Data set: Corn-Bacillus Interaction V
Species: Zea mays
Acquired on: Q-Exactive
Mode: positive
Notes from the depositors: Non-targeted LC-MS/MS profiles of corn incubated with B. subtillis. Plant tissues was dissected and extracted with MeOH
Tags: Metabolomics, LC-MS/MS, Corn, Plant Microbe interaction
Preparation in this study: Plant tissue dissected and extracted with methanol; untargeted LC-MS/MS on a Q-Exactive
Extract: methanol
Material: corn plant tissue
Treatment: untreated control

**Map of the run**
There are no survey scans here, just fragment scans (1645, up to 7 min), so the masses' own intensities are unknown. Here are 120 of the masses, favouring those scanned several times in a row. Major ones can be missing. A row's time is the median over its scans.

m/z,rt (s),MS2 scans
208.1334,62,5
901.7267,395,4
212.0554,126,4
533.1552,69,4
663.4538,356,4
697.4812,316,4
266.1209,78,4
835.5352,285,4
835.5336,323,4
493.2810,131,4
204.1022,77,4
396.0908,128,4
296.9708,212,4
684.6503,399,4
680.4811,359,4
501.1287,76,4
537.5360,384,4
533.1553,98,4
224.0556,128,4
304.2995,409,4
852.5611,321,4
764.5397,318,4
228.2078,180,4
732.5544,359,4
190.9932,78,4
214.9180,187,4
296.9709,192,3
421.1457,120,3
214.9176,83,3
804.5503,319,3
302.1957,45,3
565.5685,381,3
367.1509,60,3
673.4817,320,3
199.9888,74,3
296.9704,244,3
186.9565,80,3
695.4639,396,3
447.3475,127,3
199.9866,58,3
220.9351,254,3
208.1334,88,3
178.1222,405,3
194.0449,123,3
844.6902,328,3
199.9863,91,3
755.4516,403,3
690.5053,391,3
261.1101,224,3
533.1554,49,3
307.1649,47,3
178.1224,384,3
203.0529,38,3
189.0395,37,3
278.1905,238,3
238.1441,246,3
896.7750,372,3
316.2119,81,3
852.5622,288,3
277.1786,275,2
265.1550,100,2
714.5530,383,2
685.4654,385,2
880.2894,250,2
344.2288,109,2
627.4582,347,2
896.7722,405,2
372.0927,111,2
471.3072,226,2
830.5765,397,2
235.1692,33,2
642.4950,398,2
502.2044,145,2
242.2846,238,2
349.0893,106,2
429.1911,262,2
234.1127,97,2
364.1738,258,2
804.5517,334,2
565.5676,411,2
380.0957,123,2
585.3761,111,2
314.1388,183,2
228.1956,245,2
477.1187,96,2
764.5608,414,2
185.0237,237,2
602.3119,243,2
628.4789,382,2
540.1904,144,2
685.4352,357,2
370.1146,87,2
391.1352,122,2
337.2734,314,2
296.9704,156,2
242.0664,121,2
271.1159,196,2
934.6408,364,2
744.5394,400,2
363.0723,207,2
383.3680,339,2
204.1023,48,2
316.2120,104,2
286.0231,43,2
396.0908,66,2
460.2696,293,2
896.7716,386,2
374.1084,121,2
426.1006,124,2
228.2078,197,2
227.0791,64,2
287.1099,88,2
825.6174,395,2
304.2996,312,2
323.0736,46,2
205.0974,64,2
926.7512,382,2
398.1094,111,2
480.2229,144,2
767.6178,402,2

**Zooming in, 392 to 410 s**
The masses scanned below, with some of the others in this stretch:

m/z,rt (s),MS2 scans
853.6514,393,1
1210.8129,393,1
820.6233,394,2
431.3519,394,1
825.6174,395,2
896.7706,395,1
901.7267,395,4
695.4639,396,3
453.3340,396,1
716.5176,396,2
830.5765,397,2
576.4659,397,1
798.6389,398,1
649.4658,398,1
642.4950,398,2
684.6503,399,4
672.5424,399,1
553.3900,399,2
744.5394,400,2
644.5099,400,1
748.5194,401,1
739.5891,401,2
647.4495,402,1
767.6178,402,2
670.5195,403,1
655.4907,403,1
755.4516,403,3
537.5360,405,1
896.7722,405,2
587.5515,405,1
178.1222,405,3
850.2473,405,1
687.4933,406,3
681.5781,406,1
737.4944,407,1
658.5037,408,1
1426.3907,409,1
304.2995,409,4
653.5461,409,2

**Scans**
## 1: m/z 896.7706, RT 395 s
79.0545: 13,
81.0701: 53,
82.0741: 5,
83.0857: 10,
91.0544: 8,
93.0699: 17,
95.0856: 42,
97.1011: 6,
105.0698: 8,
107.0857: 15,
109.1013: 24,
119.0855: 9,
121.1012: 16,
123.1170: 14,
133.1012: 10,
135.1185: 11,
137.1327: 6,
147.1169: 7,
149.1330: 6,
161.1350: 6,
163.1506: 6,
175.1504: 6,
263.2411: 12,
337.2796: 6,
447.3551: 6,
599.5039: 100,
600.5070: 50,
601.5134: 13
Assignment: triacylglycerol; TG 54:6; C57H98O6; [M+NH4]+.
Peak assignments:
  m/z 599.5039 C39H67O4+
  m/z 149.1330 C11H17+
  m/z 147.1169 C11H15+
  m/z 137.1327 C10H17+
  m/z 133.1012 C10H13+
  m/z 123.1170 C9H15+
  m/z 121.1012 C9H13+
  m/z 119.0855 C9H11+
  m/z 109.1013 C8H13+
  m/z 107.0857 C8H11+
  m/z 105.0698 C8H9+
  m/z 97.1011 C7H13+
  m/z 95.0856 C7H11+
  m/z 93.0699 C7H9+
  m/z 91.0544 C7H7+
  m/z 83.0857 C6H11+
  m/z 81.0701 C6H9+
  m/z 79.0545 C6H7+

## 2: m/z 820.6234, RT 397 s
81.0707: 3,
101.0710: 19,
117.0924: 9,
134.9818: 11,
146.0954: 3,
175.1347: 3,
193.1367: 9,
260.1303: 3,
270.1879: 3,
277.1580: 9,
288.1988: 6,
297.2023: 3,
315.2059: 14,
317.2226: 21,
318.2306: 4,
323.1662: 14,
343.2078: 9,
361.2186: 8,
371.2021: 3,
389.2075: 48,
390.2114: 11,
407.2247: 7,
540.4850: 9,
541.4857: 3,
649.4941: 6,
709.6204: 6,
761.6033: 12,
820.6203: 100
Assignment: Best ion formula, uncertain: C48H87NO7P+. This scan alone may not settle the call.

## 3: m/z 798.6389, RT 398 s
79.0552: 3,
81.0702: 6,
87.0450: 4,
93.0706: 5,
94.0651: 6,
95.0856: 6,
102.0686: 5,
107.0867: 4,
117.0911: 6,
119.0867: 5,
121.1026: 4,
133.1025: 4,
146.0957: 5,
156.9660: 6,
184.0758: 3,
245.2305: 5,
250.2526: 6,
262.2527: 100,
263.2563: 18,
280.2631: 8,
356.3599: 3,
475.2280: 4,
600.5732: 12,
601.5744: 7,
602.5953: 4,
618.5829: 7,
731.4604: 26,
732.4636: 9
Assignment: Fragments with one fitting formula: 117.0911 C6H13O2+, 95.0856 C7H11+, 94.0651 C6H8N+, 81.0702 C6H9+. Formula: undetermined. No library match.

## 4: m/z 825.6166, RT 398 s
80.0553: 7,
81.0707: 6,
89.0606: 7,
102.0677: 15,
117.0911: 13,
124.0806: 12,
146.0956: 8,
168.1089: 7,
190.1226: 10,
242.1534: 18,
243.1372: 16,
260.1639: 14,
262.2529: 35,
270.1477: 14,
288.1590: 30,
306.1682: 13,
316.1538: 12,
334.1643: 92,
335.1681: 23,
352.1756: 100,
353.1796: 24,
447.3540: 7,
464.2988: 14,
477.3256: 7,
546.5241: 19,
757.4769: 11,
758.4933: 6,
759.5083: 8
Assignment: Fragments with one fitting formula: 117.0911 C6H13O2+. Formula: undetermined. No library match.

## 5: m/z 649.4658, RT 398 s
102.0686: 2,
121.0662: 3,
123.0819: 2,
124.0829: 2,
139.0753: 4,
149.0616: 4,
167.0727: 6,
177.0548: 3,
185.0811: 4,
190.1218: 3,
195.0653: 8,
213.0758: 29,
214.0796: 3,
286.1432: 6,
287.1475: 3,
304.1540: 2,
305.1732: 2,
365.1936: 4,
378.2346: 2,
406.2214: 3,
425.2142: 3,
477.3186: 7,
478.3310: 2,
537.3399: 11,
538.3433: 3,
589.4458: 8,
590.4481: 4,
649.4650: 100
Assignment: Likely formula C36H66O8 ([M+Na]+, ion C36H66NaO8+). Likely class: Carboxylic acids and derivatives. This scan alone may not settle the call.
Peak assignments:
  m/z 649.4650 precursor
  m/z 537.3399 C28H50NaO8+
  m/z 477.3186 C26H46NaO6+
  m/z 425.2142 C20H34NaO8+
  m/z 365.1936 C18H30NaO6+
  m/z 305.1732 C16H26NaO4+
  m/z 213.0758 C10H13O5+
  m/z 195.0653 C10H11O4+
  m/z 185.0811 C9H13O4+
  m/z 177.0548 C10H9O3+
  m/z 139.0753 C8H11O2+

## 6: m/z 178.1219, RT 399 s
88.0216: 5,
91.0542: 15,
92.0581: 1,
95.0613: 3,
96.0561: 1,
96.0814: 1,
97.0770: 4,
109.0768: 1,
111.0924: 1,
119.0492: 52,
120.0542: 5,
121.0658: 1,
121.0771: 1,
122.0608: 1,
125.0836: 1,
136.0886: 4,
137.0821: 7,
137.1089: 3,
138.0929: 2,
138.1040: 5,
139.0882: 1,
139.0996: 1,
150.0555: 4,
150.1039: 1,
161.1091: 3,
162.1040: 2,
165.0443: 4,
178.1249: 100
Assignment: Neutral losses: C3H9N to 119.0492. Fragments with one fitting formula: 137.0821 C6H9N4+, 91.0542 C7H7+. Formula: undetermined. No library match.

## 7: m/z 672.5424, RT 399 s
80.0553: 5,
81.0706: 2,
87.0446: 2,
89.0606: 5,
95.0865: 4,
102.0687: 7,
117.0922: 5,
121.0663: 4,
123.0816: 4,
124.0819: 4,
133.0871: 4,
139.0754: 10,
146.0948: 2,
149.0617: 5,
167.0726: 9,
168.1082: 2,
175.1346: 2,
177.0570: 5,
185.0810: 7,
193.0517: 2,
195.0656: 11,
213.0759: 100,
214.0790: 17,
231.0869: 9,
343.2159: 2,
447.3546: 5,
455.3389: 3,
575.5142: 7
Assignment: Best ion formula, uncertain: C38H74NO8+. The call may need more than this one scan.
Peak assignments:
  m/z 231.0869 C10H15O6+
  m/z 213.0759 C10H13O5+
  m/z 195.0656 C10H11O4+
  m/z 185.0810 C9H13O4+
  m/z 139.0754 C8H11O2+
  m/z 95.0865 C7H11+
Candidates for C38H70O8 [M+NH4]+, with the chance of each:
  0.14 CCCCCCCCCCCCCCCCCCc1ccc(OCCOCCOCCOCCOCCOCCOCCO)cc1
  0.86 something else

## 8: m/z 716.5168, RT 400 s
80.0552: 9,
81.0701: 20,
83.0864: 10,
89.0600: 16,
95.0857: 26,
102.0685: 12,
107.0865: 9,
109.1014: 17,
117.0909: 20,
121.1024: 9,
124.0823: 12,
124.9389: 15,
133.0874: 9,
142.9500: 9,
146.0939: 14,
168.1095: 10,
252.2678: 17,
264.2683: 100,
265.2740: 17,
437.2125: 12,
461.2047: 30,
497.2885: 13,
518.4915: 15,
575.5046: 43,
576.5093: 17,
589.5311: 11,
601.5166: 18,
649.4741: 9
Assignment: Fragments with one fitting formula: 117.0909 C6H13O2+, 109.1014 C8H13+, 95.0857 C7H11+, 89.0600 C4H9O2+, 81.0701 C6H9+. Formula: undetermined. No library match.

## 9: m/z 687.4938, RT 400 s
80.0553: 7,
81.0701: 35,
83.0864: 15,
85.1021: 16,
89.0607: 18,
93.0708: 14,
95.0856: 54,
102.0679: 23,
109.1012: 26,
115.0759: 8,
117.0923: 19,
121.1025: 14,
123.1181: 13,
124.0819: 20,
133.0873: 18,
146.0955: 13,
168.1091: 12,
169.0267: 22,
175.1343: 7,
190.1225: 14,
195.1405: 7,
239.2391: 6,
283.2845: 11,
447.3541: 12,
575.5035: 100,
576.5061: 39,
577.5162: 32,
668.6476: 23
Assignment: Best ion formula, uncertain: C38H72O8P+. Another ion of the same compound would help confirm this.
Peak assignments:
  m/z 575.5035 C37H67O4+
  m/z 169.0267 C4H10O5P+
  m/z 115.0759 C6H11O2+
  m/z 109.1012 C8H13+
  m/z 95.0856 C7H11+
  m/z 93.0708 C7H9+
  m/z 85.1021 C6H13+
  m/z 83.0864 C6H11+
  m/z 81.0701 C6H9+

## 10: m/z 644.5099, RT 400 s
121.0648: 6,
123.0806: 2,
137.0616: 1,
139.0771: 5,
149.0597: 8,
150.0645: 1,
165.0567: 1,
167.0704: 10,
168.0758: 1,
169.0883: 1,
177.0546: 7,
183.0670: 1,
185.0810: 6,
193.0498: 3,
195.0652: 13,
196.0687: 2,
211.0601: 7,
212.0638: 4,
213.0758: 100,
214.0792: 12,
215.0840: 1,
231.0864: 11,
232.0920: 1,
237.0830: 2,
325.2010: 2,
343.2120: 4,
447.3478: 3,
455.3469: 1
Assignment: Comes out with scan 5, and together they fit one molecule, C36H66O8, as [M+Na]+ there and [M+NH4]+ here. That would make the ion C36H70NO8+.
Peak assignments:
  m/z 343.2120 C18H31O6+
  m/z 231.0864 C10H15O6+
  m/z 213.0758 C10H13O5+
  m/z 211.0601 C10H11O5+
  m/z 195.0652 C10H11O4+
  m/z 185.0810 C9H13O4+
  m/z 177.0546 C10H9O3+
  m/z 167.0704 C9H11O3+
  m/z 149.0597 C9H9O2+
  m/z 121.0648 C8H9O+

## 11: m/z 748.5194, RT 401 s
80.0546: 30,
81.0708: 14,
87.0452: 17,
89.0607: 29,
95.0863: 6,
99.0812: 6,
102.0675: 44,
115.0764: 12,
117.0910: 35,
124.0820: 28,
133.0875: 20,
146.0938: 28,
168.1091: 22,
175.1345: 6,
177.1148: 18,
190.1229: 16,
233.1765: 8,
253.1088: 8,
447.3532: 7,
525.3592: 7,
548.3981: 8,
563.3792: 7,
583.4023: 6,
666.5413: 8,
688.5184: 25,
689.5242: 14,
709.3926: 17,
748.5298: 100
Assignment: Fragments with one fitting formula: 117.0910 C6H13O2+. Formula: undetermined. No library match.

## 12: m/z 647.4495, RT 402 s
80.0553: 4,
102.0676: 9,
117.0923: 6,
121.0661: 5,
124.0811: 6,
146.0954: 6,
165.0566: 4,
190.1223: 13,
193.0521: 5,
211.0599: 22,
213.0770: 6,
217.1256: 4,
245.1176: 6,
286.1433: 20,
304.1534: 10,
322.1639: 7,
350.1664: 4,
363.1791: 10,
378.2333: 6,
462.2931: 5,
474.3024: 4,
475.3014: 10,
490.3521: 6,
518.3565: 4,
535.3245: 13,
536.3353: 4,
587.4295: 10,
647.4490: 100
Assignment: Ion formula C36H64NaO8+; adduct and structure open. This scan alone may not settle the call.

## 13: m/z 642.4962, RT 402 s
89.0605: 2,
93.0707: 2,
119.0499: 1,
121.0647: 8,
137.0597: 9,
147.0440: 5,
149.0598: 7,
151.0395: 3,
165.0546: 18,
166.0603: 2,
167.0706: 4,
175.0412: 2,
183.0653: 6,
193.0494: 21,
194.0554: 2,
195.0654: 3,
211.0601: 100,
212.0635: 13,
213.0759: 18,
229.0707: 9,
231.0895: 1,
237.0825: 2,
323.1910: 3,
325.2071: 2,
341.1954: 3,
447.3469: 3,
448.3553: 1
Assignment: [M+NH4]+ of C36H64O8; a weak lead is 4,6-bis(tridecoxycarbonyl)cyclohexane-1,3-dicarboxylic acid, CCCCCCCCCCCCCOC(=O)C1CC(C(=O)OCCCCCCCCCCCCC)C(C(=O)O)CC1C(=O)O or something close to it. Likely class: Carboxylic acids and derivatives.
Peak assignments:
  m/z 229.0707 C10H13O6+
  m/z 213.0759 C10H13O5+
  m/z 211.0601 C10H11O5+
  m/z 193.0494 C10H9O4+
  m/z 183.0653 C9H11O4+
  m/z 165.0546 C9H9O3+
  m/z 149.0598 C9H9O2+
  m/z 147.0440 C9H7O2+
  m/z 137.0597 C8H9O2+
  m/z 121.0647 C8H9O+

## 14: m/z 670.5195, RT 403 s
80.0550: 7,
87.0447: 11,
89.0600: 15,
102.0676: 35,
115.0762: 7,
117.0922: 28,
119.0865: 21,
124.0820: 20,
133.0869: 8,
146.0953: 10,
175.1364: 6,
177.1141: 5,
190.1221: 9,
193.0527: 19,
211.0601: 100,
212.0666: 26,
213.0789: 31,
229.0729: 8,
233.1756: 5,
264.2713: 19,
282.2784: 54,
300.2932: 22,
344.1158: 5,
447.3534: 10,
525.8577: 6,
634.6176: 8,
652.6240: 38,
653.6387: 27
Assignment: Fragments with one fitting formula: 89.0600 C4H9O2+, 87.0447 C4H7O2+. Formula: undetermined. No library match.

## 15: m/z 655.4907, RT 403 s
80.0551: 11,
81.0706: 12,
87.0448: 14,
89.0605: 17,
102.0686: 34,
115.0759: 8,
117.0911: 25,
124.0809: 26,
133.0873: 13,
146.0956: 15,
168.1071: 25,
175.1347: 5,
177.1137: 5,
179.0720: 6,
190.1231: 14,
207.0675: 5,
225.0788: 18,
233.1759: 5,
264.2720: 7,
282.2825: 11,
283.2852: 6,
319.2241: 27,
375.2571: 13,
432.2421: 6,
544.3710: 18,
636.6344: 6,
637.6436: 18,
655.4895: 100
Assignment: Best ion formula, uncertain: C39H68NaO6+. This scan alone may not settle the call.

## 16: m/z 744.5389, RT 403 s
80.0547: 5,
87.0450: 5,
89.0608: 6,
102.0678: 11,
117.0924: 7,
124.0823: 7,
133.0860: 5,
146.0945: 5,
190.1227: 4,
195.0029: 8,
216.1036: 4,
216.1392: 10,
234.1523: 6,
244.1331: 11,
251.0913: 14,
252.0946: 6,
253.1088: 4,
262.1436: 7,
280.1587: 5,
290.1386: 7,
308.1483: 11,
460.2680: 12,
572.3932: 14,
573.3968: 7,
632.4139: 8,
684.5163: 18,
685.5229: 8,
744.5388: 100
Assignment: Neutral losses: C2H4O2 to 684.5163. Fragments with one fitting formula: 133.0860 C6H13O3+. Formula: undetermined. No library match.

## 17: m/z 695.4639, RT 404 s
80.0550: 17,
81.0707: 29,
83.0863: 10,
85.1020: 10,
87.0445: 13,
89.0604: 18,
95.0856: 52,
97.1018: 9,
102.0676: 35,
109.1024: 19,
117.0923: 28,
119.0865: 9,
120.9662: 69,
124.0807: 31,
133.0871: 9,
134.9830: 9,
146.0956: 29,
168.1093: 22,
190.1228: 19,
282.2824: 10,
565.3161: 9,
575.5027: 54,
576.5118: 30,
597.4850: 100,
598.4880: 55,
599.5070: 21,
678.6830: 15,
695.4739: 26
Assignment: Likely formula C37H69O8P ([M+Na]+, ion C37H69NaO8P+).

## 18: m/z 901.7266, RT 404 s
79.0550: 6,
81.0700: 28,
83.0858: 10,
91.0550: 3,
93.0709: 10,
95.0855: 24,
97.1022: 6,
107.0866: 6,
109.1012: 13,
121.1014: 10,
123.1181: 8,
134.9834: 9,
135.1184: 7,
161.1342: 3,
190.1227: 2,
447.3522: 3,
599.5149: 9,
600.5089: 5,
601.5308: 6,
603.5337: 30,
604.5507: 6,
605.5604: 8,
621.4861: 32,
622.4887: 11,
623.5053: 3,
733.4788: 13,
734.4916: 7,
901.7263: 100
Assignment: Comes out with scan 1, and the two masses fit one molecule, C57H98O6, as [M+NH4]+ there and [M+Na]+ here. The ion is then C57H98NaO6+.
Peak assignments:
  m/z 901.7263 precursor
  m/z 623.5053 C41H67O4+
  m/z 601.5308 C41H70NaO+
  m/z 599.5149 C41H68NaO+
  m/z 121.1014 C9H13+
  m/z 109.1012 C8H13+
  m/z 107.0866 C8H11+
  m/z 97.1022 C7H13+
  m/z 95.0855 C7H11+
  m/z 93.0709 C7H9+
  m/z 91.0550 C7H7+
  m/z 83.0858 C6H11+
  m/z 81.0700 C6H9+
  m/z 79.0550 C6H7+

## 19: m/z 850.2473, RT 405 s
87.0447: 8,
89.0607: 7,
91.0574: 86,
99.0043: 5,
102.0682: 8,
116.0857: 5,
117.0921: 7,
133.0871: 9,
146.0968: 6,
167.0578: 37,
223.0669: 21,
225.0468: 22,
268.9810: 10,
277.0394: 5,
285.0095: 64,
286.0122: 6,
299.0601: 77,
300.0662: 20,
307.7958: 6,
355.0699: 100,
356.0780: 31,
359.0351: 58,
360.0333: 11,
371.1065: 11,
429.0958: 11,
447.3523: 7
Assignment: Likely siloxane background ion.

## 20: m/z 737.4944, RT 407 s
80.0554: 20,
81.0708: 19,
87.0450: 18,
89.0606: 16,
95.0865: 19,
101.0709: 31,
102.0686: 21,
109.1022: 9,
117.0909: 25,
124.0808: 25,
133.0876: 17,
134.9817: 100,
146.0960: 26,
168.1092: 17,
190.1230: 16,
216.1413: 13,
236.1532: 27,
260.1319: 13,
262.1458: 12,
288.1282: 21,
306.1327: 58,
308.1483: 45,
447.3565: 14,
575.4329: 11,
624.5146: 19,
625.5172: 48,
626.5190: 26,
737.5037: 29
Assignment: Fragments with one fitting formula: 146.0960 C10H12N+, 117.0909 C6H13O2+, 101.0709 C4H9N2O+. Formula: undetermined. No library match.

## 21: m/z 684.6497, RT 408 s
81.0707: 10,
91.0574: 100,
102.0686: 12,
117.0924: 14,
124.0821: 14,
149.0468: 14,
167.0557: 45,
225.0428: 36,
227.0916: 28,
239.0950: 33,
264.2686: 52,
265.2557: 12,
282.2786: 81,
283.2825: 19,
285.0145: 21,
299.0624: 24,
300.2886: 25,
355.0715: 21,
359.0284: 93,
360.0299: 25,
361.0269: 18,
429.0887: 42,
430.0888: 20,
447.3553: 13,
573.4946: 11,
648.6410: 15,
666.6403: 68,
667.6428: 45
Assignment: Best ion formula, uncertain: C42H86NO5+.

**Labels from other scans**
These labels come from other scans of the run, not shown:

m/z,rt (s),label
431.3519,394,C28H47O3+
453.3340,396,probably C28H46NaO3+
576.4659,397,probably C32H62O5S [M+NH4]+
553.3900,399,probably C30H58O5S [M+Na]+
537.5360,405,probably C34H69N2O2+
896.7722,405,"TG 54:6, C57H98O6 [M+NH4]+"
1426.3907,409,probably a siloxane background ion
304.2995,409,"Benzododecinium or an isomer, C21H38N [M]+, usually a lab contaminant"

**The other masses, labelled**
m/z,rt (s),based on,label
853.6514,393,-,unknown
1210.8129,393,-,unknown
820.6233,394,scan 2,tentatively C48H87NO7P+
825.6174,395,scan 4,unknown
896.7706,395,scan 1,"TG 54:6, C57H98O6 [M+NH4]+"
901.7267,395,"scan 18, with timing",probably [M+Na]+ of the molecule that gives 896.7706 (TG 54:6)
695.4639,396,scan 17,probably C37H69O8P [M+Na]+
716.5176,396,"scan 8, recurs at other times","unknown (perhaps background, or a peak's tail)"
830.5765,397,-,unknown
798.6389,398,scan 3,unknown
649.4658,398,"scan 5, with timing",probably [M+Na]+ of the molecule that gives 644.5099 (C36H66O8)
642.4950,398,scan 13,"tentatively 4,6-bis(tridecoxycarbonyl)cyclohexane-1,3-dicarboxylic acid or an isomer, C36H64O8 [M+NH4]+, usually a lab contaminant"
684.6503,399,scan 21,tentatively C42H86NO5+
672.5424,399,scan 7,tentatively C38H74NO8+
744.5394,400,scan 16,unknown
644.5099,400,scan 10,probably C36H66O8 [M+NH4]+
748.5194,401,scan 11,unknown
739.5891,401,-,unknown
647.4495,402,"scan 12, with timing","probably [M+Na]+ of the molecule that gives 642.4950 (C36H64O8), usually a lab contaminant"
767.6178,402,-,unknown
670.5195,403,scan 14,unknown
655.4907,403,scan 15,tentatively C39H68NaO6+
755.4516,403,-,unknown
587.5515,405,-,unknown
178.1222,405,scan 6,unknown
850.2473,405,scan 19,probably a siloxane background ion
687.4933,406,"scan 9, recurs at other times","tentatively C38H72O8P+ (perhaps background, or a peak's tail)"
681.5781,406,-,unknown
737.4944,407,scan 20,unknown
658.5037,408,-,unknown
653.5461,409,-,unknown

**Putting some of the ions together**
- At 395 s, 2 masses probably come from one molecule, TG 54:6 (C57H98O6): 896.7706 [M+NH4]+ and 901.7267 [M+Na]+.
- At 398 s, 2 masses probably come from one molecule, tentatively 4,6-bis(tridecoxycarbonyl)cyclohexane-1,3-dicarboxylic acid or an isomer (C36H64O8), usually a lab contaminant: 642.4950 [M+NH4]+ and 647.4495 [M+Na]+.
- At 400 s, 2 masses probably come from one molecule, C36H66O8: 644.5099 [M+NH4]+ and 649.4658 [M+Na]+.